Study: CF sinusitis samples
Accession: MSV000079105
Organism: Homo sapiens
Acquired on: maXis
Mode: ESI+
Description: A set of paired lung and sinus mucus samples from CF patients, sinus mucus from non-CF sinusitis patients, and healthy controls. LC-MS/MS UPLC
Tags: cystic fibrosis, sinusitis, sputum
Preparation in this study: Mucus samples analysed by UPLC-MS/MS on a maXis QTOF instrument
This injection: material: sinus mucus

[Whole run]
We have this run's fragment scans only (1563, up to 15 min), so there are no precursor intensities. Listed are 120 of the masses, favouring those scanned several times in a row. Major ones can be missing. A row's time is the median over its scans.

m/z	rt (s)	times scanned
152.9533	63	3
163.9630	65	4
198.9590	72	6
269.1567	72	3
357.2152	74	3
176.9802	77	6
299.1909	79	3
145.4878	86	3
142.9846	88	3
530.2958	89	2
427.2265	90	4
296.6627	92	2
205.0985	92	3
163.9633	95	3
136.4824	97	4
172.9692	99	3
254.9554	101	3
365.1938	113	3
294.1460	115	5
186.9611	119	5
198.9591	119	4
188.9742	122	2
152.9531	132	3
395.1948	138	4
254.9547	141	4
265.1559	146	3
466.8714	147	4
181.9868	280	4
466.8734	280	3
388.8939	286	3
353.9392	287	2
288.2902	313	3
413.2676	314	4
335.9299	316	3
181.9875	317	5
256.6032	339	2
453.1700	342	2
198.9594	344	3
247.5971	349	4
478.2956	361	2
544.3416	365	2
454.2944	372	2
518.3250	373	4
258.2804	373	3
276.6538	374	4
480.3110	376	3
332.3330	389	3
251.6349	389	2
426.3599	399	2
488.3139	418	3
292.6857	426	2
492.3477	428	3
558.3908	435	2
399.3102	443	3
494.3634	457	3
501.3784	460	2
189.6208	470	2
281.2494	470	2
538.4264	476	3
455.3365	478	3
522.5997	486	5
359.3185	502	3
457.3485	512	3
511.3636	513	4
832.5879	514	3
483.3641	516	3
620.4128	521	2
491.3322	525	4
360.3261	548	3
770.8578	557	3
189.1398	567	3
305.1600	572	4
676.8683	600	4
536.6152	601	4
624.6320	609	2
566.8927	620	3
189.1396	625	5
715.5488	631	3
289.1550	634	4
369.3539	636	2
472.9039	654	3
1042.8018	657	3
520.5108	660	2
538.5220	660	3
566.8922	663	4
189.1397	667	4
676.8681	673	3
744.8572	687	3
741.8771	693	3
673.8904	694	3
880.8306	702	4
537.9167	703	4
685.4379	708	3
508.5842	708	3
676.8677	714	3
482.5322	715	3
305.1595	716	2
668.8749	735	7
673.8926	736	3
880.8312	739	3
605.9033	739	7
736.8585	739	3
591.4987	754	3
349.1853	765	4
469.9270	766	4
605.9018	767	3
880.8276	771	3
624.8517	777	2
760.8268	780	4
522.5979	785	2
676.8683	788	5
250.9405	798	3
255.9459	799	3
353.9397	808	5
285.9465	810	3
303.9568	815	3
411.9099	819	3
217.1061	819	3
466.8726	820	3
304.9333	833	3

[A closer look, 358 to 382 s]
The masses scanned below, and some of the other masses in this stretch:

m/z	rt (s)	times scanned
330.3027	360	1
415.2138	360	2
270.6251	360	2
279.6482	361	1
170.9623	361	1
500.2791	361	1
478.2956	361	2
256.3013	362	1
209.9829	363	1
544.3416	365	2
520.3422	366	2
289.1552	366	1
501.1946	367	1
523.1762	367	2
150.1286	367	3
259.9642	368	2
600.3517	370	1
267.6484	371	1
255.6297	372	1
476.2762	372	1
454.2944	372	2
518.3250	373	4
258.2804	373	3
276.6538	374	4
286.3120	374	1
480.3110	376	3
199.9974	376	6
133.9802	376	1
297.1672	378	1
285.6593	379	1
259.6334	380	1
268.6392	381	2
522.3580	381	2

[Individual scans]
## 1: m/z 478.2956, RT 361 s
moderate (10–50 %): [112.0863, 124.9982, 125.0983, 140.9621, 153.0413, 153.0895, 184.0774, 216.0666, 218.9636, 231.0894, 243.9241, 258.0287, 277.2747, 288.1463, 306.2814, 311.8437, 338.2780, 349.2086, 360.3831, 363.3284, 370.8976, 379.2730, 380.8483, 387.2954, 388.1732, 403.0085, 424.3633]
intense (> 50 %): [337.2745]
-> Tentative composition C23H45NO7P+.

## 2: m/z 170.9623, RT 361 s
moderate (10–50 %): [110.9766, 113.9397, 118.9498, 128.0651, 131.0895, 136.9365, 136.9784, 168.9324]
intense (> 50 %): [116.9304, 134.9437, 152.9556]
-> Reads as inorganic or metal-containing ion. (p = 0.65)

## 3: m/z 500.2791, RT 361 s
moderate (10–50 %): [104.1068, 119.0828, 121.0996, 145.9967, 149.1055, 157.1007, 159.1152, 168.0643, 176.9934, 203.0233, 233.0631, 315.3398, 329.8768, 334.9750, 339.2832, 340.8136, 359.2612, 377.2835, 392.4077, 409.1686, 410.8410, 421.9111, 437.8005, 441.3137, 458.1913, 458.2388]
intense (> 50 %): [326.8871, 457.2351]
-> Tentative composition C23H44NNaO7P+. This scan alone may not settle the call.

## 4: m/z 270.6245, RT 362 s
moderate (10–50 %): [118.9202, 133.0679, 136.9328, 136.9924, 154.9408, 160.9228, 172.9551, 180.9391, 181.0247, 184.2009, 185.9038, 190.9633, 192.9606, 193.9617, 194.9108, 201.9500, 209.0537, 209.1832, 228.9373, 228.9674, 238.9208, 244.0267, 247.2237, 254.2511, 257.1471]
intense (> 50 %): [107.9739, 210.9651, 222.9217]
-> Reads as inorganic or metal-containing ion. (p = 0.65)

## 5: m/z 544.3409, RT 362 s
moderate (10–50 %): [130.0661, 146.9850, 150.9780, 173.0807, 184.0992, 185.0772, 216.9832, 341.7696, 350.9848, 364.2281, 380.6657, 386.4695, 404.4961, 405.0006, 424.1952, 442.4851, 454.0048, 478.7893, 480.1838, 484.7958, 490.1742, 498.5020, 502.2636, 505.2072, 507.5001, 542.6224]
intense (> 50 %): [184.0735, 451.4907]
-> Tentative composition C28H51NO7P+. This scan alone may not settle the call. Much of the strong signal is not assigned to this ion.

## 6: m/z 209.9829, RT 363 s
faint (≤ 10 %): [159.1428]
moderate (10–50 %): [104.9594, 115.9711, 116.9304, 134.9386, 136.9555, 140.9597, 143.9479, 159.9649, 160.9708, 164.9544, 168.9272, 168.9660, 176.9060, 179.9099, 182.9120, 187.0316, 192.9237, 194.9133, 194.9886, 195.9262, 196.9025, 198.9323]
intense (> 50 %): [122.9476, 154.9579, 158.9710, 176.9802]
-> Reads as inorganic or metal-containing ion. (p = 0.65)

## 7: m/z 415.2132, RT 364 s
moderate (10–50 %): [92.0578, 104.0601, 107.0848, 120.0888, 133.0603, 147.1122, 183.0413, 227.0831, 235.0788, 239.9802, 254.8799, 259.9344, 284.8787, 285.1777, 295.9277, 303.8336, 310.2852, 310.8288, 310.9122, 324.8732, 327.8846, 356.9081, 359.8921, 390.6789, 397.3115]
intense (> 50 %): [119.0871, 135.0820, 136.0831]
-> Tentative composition C24H31O6+. This scan alone may not settle the call. Much of the strong signal is not assigned to this ion.

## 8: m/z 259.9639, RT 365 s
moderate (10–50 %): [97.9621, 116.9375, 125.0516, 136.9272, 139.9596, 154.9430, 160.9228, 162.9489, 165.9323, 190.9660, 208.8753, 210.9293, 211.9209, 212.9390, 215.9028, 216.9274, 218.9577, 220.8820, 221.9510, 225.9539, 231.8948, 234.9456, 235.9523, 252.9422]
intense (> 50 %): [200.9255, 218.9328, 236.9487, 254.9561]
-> Reads as inorganic or metal-containing ion. (p = 0.65)

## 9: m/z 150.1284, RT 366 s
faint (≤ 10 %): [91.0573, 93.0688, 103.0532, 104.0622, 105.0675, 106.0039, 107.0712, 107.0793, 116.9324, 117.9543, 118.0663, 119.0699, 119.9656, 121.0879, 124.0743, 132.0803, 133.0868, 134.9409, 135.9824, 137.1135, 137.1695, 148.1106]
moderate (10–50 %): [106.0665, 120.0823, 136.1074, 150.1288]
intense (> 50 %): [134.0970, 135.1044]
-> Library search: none. No formula scored well.

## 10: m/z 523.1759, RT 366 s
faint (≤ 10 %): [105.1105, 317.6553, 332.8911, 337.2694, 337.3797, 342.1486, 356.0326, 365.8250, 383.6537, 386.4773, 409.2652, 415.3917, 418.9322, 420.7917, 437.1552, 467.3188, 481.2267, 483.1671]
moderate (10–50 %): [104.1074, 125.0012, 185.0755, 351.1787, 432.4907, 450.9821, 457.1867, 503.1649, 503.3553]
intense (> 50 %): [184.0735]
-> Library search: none. No formula scored well.

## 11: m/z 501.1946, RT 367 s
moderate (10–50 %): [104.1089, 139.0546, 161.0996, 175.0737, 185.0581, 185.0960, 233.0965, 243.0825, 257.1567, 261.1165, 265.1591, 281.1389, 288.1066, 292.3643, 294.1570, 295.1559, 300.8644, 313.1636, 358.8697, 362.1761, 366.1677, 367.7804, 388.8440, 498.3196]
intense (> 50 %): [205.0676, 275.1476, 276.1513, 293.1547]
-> Likely Fluticasone propionate, CCC(=O)OC1(C(=O)SCF)C(C)CC2C3CC(F)C4=CC(=O)C=CC4(C)C3(F)C(O)CC21C (C25H31F3O5S, [M+H]+). (p = 0.90).
Chance of each structure for C25H31F3O5S [M+H]+:
Fluticasone propionate, CCC(=O)OC1(C(=O)SCF)C(C)CC2C3CC(F)C4=CC(=O)C=CC4(C)C3(F)C(O)CC21C, p=0.90
none of these, p=0.10
Annotated peaks:
139.0546 C11H7+
161.0996 C8H17OS+
175.0737 C9H10F3+
185.0581 C10H8F3+
185.0960 C13H13O+
233.0965 C17H13O+
261.1165 C12H21O4S+
265.1591 C19H21O+

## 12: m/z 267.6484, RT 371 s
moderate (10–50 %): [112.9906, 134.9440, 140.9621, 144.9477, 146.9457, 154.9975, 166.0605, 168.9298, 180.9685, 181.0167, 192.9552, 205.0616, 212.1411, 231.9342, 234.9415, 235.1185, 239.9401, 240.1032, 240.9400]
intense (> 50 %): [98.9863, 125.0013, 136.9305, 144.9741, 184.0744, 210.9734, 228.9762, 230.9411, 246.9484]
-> Reads as inorganic or metal-containing ion. (p = 0.65)

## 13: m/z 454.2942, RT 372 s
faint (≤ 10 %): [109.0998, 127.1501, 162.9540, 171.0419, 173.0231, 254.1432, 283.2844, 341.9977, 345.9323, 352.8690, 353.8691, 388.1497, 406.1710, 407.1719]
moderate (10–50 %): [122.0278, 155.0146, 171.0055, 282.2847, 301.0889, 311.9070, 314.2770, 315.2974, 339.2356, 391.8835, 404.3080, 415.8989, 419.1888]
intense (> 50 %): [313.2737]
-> LPE 16:0, C21H44NO7P, [M+H]+; lysophosphatidylethanolamine by its class-specific fragments. Branching and the place of the chain on the backbone are not determined.
Annotated peaks:
171.0055 C3H8O6P+
171.0419 C4H12O5P+
313.2737 C19H37O3+ (C2H8NO4P lost)

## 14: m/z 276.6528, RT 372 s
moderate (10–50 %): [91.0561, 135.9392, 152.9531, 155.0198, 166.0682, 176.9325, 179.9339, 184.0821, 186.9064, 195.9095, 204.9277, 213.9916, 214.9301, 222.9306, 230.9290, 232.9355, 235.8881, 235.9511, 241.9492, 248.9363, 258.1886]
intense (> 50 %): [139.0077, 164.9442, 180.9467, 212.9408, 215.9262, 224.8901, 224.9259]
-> Reads as inorganic or metal-containing ion. (p = 0.65)

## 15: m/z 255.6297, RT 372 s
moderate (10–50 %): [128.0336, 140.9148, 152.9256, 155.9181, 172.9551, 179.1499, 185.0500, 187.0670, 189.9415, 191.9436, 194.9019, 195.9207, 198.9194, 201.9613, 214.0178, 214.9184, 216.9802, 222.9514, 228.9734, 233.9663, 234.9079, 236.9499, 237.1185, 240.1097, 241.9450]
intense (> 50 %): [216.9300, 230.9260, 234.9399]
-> Reads as inorganic or metal-containing ion. (p = 0.65)

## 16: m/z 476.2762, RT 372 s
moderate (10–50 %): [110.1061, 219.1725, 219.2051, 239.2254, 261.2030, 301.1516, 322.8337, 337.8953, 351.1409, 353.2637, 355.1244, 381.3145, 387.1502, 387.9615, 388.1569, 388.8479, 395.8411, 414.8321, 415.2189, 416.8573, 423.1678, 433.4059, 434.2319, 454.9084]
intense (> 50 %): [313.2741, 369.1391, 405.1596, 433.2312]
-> Appears at about the same time as scan 13, and the two masses fit one molecule, C21H44NO7P, as [M+H]+ there and [M+Na]+ here. That would make the ion C21H44NNaO7P+.

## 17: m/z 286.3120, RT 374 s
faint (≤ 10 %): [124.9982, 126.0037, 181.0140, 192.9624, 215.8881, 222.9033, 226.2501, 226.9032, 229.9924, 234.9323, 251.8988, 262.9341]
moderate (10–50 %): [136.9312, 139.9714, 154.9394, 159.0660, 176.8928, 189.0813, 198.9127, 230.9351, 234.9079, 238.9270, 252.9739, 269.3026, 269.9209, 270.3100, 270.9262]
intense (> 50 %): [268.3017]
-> Tentative composition C18H40NO+. Much of the strong signal is not assigned to this ion.

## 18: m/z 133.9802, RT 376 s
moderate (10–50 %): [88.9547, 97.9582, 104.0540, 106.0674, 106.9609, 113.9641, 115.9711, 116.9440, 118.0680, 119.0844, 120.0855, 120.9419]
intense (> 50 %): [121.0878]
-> Reads as inorganic or metal-containing ion. This scan alone may not settle the call. (p = 0.76)

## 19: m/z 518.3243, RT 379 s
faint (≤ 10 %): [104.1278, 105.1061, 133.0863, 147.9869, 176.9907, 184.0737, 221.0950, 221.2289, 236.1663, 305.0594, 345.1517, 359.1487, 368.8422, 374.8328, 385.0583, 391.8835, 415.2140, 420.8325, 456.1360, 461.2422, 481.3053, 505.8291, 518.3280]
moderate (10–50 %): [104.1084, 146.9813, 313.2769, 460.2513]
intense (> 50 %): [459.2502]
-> Probably LPC 16:0, C24H50NO7P, as [M+Na]+. (p = 0.89).
Annotated peaks:
104.1084 C5H14NO+
236.1663 C14H22NO2+
313.2769 C19H37O3+
459.2502 C21H41NaO7P+ (C3H9N lost)
518.3280 C24H50NNaO7P+ (precursor)

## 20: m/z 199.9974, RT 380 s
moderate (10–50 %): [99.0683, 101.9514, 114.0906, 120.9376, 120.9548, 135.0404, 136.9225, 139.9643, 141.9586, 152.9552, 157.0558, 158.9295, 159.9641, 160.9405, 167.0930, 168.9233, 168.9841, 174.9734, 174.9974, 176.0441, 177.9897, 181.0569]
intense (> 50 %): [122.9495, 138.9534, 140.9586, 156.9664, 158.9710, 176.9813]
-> Reads as inorganic or metal-containing ion. (p = 0.65)

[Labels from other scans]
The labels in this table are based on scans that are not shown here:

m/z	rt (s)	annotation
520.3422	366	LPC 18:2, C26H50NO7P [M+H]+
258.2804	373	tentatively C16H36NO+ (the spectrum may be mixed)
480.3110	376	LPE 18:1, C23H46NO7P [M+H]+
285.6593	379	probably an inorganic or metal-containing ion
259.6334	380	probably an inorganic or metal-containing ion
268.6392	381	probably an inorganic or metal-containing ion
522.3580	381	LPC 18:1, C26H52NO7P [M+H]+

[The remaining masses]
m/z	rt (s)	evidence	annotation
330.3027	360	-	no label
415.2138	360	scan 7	tentatively C24H31O6+ (the spectrum may be mixed)
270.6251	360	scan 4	probably an inorganic or metal-containing ion
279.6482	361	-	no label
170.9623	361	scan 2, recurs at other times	probably an inorganic or metal-containing ion (perhaps background, or a peak's tail)
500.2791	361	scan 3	tentatively C23H44NNaO7P+
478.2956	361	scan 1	tentatively C23H45NO7P+
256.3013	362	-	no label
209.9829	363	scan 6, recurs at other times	probably an inorganic or metal-containing ion (perhaps background, or a peak's tail)
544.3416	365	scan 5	tentatively C28H51NO7P+ (the spectrum may be mixed)
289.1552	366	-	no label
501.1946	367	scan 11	likely Fluticasone propionate, C25H31F3O5S [M+H]+
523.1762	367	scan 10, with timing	probably [M+Na]+ of the molecule that gives 501.1946 (likely Fluticasone propionate)
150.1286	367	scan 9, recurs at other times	no label (perhaps background, or a peak's tail)
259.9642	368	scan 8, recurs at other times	probably an inorganic or metal-containing ion (perhaps background, or a peak's tail)
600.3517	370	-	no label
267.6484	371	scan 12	probably an inorganic or metal-containing ion
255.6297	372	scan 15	probably an inorganic or metal-containing ion
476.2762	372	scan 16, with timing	probably [M+Na]+ of the molecule that gives 454.2944 (LPE 16:0)
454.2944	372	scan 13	LPE 16:0, C21H44NO7P [M+H]+
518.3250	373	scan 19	likely LPC 16:0, C24H50NO7P [M+Na]+
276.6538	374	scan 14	probably an inorganic or metal-containing ion
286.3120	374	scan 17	tentatively C18H40NO+ (the spectrum may be mixed)
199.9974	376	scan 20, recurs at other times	probably an inorganic or metal-containing ion (perhaps background, or a peak's tail)
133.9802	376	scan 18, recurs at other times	probably an inorganic or metal-containing ion (perhaps background, or a peak's tail)
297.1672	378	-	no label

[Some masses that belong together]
- At 367 s, 2 masses probably come from one molecule, likely Fluticasone propionate (C25H31F3O5S): 501.1946 [M+H]+ and 523.1762 [M+Na]+.
- At 372 s, 2 masses probably come from one molecule, LPE 16:0 (C21H44NO7P): 454.2944 [M+H]+ and 476.2762 [M+Na]+.